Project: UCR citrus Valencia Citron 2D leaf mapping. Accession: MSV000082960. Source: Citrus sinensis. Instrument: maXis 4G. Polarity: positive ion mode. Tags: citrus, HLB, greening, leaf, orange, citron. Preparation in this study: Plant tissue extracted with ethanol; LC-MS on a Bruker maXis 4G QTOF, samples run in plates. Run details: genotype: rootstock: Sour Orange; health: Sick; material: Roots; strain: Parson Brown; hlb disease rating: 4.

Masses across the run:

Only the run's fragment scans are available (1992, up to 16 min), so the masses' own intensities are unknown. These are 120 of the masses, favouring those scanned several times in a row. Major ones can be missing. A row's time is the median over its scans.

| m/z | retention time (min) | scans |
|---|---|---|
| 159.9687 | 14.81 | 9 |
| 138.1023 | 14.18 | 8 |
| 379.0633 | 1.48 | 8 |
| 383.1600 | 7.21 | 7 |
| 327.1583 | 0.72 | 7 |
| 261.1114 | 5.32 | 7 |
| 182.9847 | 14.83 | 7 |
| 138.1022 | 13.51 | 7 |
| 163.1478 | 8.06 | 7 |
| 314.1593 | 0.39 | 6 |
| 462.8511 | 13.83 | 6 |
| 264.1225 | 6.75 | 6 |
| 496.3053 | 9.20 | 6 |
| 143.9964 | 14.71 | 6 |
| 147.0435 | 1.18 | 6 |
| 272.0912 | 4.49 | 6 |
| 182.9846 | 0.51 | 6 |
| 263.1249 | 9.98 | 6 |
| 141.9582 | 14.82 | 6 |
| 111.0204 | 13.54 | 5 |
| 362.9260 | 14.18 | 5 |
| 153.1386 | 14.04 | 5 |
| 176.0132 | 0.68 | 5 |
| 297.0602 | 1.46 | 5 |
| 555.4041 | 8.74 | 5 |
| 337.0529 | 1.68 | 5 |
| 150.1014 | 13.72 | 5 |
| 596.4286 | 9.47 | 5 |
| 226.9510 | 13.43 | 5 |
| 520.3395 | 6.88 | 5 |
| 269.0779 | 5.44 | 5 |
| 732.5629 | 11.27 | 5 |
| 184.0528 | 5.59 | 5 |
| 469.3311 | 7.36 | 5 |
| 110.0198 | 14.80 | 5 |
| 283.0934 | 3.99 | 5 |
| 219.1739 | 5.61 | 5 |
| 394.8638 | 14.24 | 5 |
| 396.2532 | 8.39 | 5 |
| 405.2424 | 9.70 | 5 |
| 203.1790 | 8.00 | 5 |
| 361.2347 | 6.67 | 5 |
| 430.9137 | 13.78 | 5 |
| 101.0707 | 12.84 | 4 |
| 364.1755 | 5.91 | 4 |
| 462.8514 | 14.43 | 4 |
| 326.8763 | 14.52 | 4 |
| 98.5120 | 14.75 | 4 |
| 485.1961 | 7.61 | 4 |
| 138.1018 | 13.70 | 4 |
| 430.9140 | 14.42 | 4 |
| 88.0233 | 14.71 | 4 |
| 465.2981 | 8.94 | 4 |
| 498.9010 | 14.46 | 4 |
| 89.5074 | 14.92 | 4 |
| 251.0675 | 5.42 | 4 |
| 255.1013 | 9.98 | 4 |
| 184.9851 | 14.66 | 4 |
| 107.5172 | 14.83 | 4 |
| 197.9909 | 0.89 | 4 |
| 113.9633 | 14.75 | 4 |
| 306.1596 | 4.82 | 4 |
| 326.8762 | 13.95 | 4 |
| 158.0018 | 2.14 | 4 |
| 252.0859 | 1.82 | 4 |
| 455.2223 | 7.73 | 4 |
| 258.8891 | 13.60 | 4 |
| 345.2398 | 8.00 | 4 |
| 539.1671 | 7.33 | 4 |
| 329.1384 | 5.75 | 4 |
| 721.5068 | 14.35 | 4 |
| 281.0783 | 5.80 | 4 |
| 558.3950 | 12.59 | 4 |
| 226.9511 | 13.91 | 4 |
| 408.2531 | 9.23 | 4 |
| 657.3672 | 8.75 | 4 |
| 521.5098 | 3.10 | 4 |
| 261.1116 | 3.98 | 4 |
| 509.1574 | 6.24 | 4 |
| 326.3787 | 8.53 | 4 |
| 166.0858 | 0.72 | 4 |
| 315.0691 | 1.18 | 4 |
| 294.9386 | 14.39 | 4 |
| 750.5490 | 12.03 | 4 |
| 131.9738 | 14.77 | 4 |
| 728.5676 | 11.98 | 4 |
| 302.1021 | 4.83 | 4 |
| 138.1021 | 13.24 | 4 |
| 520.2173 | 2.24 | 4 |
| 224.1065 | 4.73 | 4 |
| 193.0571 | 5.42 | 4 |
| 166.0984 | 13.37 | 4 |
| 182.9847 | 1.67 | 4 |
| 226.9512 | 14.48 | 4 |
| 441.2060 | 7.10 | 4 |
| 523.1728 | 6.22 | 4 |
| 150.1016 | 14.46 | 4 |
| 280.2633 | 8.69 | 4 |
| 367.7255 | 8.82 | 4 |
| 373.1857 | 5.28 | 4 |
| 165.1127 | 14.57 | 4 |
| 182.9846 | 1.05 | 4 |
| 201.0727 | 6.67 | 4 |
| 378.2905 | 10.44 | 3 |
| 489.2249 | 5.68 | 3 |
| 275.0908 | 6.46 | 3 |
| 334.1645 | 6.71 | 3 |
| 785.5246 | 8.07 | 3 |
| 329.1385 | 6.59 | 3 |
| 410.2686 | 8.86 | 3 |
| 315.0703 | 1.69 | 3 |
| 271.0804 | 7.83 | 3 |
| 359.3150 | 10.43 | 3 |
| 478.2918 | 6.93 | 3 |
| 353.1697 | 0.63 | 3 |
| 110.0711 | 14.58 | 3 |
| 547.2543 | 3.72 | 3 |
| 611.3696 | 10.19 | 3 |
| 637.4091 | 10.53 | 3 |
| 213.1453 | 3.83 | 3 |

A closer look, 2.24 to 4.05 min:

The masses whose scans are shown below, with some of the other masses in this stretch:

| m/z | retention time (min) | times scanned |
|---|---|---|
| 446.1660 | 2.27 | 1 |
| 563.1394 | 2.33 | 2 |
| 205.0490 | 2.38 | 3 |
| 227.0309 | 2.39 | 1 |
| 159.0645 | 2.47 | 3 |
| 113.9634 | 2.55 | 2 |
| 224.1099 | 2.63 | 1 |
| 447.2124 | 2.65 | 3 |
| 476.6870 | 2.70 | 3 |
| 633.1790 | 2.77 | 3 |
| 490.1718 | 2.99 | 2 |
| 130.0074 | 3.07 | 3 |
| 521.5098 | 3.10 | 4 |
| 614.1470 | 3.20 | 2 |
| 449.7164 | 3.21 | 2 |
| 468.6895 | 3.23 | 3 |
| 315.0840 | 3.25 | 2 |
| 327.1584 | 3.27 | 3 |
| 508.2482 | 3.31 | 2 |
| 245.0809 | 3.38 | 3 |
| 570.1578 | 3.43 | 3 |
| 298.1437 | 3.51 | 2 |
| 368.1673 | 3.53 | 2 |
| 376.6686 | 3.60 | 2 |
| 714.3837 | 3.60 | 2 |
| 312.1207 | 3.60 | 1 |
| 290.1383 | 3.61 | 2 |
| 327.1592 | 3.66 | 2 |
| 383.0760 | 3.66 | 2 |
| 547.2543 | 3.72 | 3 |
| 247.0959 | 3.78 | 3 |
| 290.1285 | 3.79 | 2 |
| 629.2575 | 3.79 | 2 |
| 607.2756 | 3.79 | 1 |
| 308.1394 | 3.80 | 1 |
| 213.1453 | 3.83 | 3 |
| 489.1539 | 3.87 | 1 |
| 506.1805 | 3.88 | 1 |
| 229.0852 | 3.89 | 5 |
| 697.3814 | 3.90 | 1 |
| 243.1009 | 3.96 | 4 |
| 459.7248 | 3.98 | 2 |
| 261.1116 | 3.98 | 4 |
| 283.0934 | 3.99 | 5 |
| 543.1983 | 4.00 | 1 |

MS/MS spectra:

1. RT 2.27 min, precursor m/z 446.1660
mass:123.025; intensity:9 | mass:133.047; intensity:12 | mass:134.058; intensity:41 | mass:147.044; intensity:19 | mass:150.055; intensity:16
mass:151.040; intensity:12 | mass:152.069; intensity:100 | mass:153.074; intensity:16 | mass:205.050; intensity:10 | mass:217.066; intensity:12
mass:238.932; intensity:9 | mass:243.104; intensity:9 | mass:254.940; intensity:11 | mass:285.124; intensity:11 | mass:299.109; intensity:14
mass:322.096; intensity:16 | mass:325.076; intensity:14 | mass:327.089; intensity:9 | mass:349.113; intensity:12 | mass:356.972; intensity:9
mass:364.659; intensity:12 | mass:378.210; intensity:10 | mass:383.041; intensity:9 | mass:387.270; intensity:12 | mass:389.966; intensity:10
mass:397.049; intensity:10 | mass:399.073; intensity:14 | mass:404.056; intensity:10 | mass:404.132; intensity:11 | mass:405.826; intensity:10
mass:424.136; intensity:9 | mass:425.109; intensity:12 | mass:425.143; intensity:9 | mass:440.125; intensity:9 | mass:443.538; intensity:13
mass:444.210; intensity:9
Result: Ion formula probably C19H28NO11+. Estimated probability 0.59.
Peak formulas, by exact mass: 349.113 = C14H21O10+ (C5H7NO lost) | 327.089 = C11H19O11+ (C8H9N lost) | 325.076 = C11H17O11+ (C8H11N lost) | 217.066 = C16H9O+ | 205.050 = C11H9O4+ | 152.069 = C8H10NO2+ | 151.040 = C8H7O3+ | 150.055 = C8H8NO2+ | 147.044 = C9H7O2+

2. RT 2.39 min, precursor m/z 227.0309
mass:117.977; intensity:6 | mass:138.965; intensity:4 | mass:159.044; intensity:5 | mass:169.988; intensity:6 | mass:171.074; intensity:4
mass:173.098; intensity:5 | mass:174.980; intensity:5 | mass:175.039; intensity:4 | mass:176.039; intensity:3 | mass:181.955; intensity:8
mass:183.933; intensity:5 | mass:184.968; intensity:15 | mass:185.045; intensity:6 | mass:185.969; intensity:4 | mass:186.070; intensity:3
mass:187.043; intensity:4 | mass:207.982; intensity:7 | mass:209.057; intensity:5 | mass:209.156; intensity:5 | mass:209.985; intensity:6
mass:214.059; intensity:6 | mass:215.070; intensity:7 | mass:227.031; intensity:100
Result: Ion formula probably C11H8NaO4+. This ion alone may not settle the call.

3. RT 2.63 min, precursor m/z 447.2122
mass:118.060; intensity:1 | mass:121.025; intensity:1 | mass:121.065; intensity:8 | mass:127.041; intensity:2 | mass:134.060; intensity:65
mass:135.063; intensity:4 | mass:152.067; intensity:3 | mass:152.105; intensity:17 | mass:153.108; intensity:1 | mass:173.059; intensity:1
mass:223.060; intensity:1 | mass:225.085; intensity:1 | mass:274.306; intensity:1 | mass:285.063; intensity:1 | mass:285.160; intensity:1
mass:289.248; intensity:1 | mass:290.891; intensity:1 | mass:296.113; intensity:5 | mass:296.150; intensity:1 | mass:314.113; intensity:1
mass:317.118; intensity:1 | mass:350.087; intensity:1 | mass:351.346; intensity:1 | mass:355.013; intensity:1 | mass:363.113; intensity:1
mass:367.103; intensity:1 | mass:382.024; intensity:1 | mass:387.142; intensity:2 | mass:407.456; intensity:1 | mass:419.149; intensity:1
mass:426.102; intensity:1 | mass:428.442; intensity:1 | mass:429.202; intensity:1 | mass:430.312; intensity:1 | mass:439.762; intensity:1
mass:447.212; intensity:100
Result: C23H31N2O7+; most likely C23H30N2O7 as [M+H]+. No structure assigned. Estimated probability 0.96. Class: Benzene and substituted derivatives.
Peak formulas, by exact mass: 447.212 = precursor | 296.113 = C14H18NO6+ (C9H13NO lost) | 152.105 = C9H14NO+ | 134.060 = C8H8NO+ | 121.065 = C8H9O+
Chance of each structure for C23H30N2O7 [M+H]+: 0.18 CNCCc1ccc(OC2OC(COC(=O)c3ccccc3NC)C(O)C(O)C2O)cc1 (in silico) | 0.82 none of these

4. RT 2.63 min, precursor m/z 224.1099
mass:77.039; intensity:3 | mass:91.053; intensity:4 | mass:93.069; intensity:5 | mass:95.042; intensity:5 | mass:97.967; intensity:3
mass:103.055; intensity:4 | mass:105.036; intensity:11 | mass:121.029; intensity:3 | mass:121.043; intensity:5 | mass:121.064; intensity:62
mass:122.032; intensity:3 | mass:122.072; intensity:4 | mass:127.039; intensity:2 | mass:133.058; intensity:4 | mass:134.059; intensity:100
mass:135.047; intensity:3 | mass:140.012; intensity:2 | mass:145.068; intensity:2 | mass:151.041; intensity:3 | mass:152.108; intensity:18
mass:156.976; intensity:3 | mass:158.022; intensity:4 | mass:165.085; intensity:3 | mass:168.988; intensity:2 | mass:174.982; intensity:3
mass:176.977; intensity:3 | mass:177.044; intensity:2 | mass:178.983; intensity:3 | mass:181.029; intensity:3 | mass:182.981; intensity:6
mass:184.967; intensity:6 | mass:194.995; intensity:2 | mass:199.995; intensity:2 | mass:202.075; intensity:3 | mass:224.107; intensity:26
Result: Ion formula C12H18NOS+; adduct and structure open. Estimated probability 0.99.
Peak formulas, by exact mass: 152.108 = C9H14NO+ (C3H4S lost) | 134.059 = C8H8NO+ (C4H10S lost) | 121.064 = C8H9O+ (C4H9NS lost) | 105.036 = C4H9OS+ (C8H9N lost) | 103.055 = C8H7+ (C4H11NOS lost) | 93.069 = C7H9+ (C5H9NOS lost)
Chance of each structure for C12H17NOS [M+H]+: 0.11 S-butyl 2-(methylamino)benzenecarbothioate, CCCCSC(=O)c1ccccc1NC | 0.89 none of these

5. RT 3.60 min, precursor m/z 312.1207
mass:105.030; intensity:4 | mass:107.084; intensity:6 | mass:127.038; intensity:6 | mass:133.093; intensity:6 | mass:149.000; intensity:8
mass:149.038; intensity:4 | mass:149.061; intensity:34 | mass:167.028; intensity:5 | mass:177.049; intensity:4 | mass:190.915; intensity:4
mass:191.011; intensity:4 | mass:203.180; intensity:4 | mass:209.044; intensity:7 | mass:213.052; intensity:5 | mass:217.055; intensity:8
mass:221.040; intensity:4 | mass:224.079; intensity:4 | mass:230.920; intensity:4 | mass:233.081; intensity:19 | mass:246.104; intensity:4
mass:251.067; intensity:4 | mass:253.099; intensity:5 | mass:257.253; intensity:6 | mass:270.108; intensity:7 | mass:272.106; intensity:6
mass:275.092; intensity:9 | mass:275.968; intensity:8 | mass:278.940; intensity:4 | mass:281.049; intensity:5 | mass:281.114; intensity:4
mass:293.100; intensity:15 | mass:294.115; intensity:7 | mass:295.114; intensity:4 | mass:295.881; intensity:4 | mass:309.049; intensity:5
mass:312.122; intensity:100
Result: C16H19NNaO4+; most likely C16H19NO4 as [M+Na]+. No structure assigned. Estimated probability 0.92. Class: Quinolines and derivatives. This ion alone may not settle the call.
Peak formulas, by exact mass: 312.122 = precursor | 270.108 = C14H17NNaO3+ (C2H2O lost) | 251.067 = C14H12NaO3+ (C2H7NO lost) | 233.081 = C13H13O4+ (C3H6NNa lost) | 213.052 = C11H10NaO3+ (C5H9NO lost) | 149.061 = C9H9O2+ (C7H10NNaO2 lost) | 105.030 = C5H6NaO+

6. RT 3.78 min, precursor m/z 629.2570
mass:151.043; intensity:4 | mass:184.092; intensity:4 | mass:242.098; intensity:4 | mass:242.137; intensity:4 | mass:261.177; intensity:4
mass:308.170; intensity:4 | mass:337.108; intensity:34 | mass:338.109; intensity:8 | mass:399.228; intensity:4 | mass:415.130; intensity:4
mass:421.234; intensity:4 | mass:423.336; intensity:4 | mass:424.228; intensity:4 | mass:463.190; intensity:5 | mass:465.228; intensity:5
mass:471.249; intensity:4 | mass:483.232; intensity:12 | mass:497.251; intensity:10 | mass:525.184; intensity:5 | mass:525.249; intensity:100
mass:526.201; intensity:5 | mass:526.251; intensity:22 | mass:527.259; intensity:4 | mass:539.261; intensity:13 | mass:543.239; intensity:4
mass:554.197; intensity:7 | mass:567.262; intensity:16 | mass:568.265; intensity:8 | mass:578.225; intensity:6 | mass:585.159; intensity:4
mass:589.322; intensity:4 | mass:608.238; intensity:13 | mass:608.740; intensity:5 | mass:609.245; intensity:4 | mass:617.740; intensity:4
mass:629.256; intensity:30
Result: Ion formula probably C31H42NaO12+. Estimated probability 0.59.
Peak formulas, by exact mass: 629.256 = precursor | 471.249 = C29H36NaO4+ (C2H6O8 lost)

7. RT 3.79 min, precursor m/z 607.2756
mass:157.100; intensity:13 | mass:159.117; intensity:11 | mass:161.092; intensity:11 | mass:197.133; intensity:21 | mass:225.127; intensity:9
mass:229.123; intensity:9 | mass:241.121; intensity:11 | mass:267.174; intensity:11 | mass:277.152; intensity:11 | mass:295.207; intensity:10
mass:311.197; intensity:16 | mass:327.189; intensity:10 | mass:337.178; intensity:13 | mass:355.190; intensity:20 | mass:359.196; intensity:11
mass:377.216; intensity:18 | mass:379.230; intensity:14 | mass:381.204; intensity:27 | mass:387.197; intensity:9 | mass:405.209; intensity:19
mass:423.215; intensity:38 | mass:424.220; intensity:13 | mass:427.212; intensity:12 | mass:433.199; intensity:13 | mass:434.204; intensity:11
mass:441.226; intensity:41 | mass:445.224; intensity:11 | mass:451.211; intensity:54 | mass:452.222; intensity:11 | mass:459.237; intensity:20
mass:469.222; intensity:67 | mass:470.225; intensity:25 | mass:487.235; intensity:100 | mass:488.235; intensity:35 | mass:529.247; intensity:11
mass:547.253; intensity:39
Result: C31H43O12+; most likely C31H42O12 as [M+H]+. No structure assigned. Estimated probability 0.94.
Peak formulas, by exact mass: 547.253 = C29H39O10+ (C2H4O2 lost) | 487.235 = C27H35O8+ (C4H8O4 lost) | 459.237 = C26H35O7+ (C5H8O5 lost) | 441.226 = C26H33O6+ (C5H10O6 lost) | 427.212 = C25H31O6+ (C6H12O6 lost) | 423.215 = C26H31O5+ (C5H12O7 lost) | 405.209 = C19H33O9+ | 387.197 = C19H31O8+ | 381.204 = C24H29O4+ | 379.230 = C18H35O8+ | 377.216 = C18H33O8+ | 355.190 = C22H27O4+ | 337.178 = C22H25O3+ | 311.197 = C21H27O2+ | 295.207 = C21H27O+ | 267.174 = C19H23O+ | 241.121 = C16H17O2+ | 229.123 = C15H17O2+ | 225.127 = C16H17O+ | 197.133 = C15H17+ | 159.117 = C12H15+ | 157.100 = C12H13+

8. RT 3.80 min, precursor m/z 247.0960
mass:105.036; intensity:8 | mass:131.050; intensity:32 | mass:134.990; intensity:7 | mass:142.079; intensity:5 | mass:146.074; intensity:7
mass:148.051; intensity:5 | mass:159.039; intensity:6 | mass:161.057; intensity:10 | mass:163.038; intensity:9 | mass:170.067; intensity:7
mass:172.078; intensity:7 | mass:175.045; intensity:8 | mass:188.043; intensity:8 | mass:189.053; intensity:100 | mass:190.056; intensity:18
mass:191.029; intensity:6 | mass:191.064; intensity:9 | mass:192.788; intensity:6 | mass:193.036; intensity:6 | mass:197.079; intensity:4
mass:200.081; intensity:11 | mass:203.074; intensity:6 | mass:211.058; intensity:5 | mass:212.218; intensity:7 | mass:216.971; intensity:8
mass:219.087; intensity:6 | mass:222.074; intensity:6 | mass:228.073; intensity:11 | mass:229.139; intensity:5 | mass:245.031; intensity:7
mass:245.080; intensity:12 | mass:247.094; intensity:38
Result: C14H15O4+; most likely C14H14O4 as [M+H]+. No structure assigned. Estimated probability 0.83.
Peak formulas, by exact mass: 247.094 = precursor | 197.079 = C10H13O4+ (C4H2 lost) | 189.053 = C11H9O3+ (C3H6O lost) | 163.038 = C9H7O3+ (C5H8O lost) | 131.050 = C9H7O+ (C5H8O3 lost)
Chance of each structure for C14H14O4 [M+H]+: 0.14 7-methoxy-8-(3-oxobutyl)chromen-2-one, COc1ccc2ccc(=O)oc2c1CCC(C)=O | 0.86 none of these

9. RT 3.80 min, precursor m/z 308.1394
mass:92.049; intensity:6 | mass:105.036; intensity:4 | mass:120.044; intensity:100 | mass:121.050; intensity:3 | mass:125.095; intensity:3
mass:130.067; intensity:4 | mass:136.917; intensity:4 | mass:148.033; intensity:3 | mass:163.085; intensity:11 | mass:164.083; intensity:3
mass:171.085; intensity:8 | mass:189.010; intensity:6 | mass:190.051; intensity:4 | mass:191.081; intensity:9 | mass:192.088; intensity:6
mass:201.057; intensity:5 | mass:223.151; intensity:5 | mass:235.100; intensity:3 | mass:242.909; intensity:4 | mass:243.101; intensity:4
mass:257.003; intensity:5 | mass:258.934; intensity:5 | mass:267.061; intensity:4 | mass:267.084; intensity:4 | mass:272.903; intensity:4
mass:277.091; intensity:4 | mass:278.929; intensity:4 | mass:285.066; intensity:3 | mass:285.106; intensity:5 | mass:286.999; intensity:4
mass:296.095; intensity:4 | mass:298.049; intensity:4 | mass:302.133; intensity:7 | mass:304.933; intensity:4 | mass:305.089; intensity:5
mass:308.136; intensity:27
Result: C18H18N3O2+; most likely C18H17N3O2 as [M+H]+. No structure assigned. Estimated probability 0.78.
Peak formulas, by exact mass: 308.136 = precursor | 191.081 = C10H11N2O2+ (C8H7N lost) | 163.085 = C9H11N2O+ (C9H7NO lost) | 120.044 = C7H6NO+ (C11H12N2O lost) | 92.049 = C6H6N+

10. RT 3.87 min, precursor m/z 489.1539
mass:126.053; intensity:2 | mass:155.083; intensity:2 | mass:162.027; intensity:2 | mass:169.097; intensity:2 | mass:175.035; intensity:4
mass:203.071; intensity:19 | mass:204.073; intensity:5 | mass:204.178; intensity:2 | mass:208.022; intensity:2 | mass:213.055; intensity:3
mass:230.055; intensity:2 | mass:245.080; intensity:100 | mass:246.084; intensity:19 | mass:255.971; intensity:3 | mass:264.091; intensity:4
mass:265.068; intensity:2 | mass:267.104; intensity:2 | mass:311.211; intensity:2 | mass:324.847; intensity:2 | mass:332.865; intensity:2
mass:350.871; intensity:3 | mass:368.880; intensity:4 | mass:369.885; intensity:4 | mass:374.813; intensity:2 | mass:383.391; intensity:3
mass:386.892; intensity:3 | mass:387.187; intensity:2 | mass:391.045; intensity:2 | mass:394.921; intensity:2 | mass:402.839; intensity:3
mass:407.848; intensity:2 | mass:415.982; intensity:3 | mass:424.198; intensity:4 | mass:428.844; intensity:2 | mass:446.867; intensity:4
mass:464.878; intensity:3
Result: Ion formula C28H25O8+; adduct and structure open. Estimated probability 0.95. Class: Coumarins and derivatives. A better scan would help confirm this.
Peak formulas, by exact mass: 245.080 = C14H13O4+ | 203.071 = C12H11O3+

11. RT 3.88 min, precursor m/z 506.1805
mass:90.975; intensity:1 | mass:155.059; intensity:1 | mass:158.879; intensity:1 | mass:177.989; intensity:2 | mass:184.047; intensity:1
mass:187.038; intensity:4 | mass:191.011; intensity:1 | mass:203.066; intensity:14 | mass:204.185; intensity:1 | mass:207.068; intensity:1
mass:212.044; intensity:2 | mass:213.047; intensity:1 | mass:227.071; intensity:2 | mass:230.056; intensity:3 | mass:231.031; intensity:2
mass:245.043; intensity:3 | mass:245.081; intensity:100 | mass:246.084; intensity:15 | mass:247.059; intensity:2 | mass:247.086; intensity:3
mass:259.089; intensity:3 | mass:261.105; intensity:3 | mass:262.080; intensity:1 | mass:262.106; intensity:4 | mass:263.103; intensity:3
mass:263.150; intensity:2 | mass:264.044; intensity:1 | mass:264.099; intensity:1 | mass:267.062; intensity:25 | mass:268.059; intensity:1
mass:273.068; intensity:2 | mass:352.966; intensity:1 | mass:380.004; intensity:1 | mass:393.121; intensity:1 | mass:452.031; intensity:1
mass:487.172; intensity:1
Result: Ion formula probably C28H28NO8+. This ion alone may not settle the call. Estimated probability 0.59.
Peak formulas, by exact mass: 245.081 = C14H13O4+

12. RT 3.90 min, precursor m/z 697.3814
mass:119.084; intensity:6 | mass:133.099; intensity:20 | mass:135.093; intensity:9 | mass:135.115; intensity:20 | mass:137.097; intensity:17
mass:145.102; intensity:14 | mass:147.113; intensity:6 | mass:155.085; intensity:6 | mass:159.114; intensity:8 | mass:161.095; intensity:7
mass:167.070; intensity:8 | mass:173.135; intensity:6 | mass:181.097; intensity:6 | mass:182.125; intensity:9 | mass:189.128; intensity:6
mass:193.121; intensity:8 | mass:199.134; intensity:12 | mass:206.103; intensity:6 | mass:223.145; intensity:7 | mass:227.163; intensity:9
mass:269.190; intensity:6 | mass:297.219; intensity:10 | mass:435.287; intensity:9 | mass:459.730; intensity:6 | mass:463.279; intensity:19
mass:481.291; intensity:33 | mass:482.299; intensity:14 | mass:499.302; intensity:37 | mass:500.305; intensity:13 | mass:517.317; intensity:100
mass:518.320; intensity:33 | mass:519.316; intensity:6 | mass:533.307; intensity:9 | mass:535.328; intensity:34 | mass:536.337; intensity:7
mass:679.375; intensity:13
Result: Ion formula probably C36H57O13+. Estimated probability 0.64. Class: Steroids and steroid derivatives.
Peak formulas, by exact mass: 535.328 = C30H47O8+ (C6H10O5 lost) | 533.307 = C30H45O8+ (C6H12O5 lost) | 519.316 = C26H47O10+ (C10H10O3 lost) | 517.317 = C30H45O7+ (C6H12O6 lost) | 499.302 = C30H43O6+ (C6H14O7 lost) | 297.219 = C21H29O+ | 269.190 = C19H25O+ | 227.163 = C13H23O3+ | 199.134 = C11H19O3+ | 193.121 = C12H17O2+ | 189.128 = C13H17O+ | 167.070 = C9H11O3+ | 161.095 = C11H13O+ | 155.085 = C12H11+ | 145.102 = C11H13+ | 137.097 = C9H13O+ | 135.115 = C10H15+ | 119.084 = C9H11+

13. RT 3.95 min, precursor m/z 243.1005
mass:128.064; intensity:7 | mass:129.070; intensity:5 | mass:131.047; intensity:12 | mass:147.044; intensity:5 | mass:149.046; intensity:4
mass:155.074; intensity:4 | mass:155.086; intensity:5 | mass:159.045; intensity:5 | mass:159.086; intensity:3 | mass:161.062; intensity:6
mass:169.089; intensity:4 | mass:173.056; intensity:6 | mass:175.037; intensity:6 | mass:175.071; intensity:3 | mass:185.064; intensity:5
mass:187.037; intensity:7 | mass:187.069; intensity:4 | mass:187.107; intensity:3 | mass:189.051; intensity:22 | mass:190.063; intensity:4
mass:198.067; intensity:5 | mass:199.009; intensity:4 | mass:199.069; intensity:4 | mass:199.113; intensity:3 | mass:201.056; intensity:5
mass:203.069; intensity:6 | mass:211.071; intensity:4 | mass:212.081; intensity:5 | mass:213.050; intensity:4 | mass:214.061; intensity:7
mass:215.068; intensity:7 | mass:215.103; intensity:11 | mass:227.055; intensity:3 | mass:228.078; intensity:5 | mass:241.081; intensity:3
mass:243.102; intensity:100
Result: Ion formula C15H15O3+; adduct and structure open.

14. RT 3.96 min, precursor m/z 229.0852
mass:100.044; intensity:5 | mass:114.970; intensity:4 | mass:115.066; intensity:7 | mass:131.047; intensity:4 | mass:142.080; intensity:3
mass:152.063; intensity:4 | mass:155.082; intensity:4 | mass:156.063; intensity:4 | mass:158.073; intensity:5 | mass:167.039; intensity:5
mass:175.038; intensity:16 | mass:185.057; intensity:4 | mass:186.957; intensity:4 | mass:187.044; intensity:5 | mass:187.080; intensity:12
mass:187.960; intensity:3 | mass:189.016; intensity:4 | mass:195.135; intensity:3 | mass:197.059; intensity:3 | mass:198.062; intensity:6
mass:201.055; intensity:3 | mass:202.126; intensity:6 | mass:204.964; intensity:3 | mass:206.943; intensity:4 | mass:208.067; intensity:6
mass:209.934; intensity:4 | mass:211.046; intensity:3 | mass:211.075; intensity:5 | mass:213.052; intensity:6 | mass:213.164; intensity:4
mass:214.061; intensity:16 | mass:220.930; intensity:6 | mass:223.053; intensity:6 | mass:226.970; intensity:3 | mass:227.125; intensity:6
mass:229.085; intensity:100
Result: Ion formula C14H13O3+; adduct and structure open.

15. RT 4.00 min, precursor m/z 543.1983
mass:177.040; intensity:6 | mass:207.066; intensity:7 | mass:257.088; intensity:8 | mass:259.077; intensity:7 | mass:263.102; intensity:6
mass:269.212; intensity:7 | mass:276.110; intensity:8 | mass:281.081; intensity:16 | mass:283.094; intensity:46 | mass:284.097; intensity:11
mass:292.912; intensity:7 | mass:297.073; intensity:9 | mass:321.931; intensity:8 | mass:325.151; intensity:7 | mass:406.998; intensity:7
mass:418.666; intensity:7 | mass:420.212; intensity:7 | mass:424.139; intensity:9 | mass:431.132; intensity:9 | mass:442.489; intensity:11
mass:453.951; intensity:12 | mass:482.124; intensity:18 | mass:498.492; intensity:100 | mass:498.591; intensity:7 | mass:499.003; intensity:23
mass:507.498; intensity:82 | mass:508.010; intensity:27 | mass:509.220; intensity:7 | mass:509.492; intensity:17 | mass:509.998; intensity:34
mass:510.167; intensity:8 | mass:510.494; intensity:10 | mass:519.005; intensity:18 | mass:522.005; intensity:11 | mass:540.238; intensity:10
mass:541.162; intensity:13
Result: Ion formula C30H32NaO8+; adduct and structure open. A better scan would help confirm this. Much of the strong signal is not assigned to this ion.

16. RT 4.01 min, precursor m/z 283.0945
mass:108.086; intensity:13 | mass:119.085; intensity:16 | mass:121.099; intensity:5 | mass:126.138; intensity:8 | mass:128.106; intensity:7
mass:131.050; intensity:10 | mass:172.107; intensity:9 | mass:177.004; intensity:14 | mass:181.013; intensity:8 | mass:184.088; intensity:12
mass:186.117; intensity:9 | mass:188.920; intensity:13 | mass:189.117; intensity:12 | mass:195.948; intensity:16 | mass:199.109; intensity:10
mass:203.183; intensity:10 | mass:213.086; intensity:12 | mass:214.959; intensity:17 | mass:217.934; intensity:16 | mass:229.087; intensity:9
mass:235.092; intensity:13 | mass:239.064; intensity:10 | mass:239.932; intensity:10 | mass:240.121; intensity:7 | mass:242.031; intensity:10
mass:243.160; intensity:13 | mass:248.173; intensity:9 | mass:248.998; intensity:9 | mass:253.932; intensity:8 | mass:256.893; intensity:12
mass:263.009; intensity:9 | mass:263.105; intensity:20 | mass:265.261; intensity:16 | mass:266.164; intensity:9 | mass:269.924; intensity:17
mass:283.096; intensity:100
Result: Ion formula C15H16NaO4+; adduct and structure open. This ion alone may not settle the call. Much of the strong signal is not assigned to this ion.

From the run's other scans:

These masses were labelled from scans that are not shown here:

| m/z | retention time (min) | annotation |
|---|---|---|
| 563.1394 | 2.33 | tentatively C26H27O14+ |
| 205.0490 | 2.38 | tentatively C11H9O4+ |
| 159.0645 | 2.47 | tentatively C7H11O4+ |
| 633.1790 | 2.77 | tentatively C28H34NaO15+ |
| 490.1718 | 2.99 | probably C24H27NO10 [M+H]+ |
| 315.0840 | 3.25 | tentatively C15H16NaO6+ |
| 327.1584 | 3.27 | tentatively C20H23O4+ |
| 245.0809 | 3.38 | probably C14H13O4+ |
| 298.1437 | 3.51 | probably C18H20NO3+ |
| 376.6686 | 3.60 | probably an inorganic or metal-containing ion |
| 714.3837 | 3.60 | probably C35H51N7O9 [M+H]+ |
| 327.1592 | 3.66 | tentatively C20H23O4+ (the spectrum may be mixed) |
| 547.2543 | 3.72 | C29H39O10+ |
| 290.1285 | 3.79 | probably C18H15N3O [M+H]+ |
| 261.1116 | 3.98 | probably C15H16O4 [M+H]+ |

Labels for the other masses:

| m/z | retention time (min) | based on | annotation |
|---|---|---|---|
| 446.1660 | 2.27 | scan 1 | tentatively C19H28NO11+ |
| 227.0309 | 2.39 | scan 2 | tentatively C11H8NaO4+ |
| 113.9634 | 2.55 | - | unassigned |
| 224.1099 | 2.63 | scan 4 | C12H18NOS+ |
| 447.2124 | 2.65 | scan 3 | probably C23H30N2O7 [M+H]+ |
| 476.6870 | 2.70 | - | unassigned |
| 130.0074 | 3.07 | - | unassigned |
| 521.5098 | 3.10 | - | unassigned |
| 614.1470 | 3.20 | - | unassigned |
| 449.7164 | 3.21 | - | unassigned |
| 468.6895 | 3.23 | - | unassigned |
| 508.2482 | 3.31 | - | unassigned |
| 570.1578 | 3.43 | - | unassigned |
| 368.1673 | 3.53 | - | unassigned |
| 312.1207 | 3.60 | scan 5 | probably C16H19NO4 [M+Na]+ |
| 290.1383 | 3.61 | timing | probably [M+H]+ of the molecule that gives 312.1207 (C16H19NO4) |
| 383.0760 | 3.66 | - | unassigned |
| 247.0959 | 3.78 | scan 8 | probably C14H14O4 [M+H]+ |
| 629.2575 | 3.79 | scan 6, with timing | probably [M+Na]+ of the molecule that gives 607.2756 (C31H42O12) |
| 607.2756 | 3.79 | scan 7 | probably C31H42O12 [M+H]+ |
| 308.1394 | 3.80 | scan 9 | probably C18H17N3O2 [M+H]+ |
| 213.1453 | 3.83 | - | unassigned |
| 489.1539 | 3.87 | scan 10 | probably C28H25O8+ |
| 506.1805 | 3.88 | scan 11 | tentatively C28H28NO8+ |
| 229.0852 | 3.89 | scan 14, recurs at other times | probably C14H13O3+ (perhaps background, or a peak's tail) |
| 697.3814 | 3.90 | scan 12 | tentatively C36H57O13+ |
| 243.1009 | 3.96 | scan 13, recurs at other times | probably C15H15O3+ (perhaps background, or a peak's tail) |
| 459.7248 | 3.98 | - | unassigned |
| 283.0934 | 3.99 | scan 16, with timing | probably [M+Na]+ of the molecule that gives 261.1116 (C15H16O4) |
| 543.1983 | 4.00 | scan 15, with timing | probably [2M+Na]+ of the molecule that gives 261.1116 (C15H16O4) |

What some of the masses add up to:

- At 3.60 min, 2 masses probably come from one molecule, C16H19NO4: 312.1207 [M+Na]+ and 290.1383 [M+H]+.
- At 3.79 min, 2 masses probably come from one molecule, C31H42O12: 607.2756 [M+H]+ and 629.2575 [M+Na]+.
- At 3.98 min, 3 masses probably come from one molecule, C15H16O4: 261.1116 [M+H]+, 283.0934 [M+Na]+ and 543.1983 [2M+Na]+.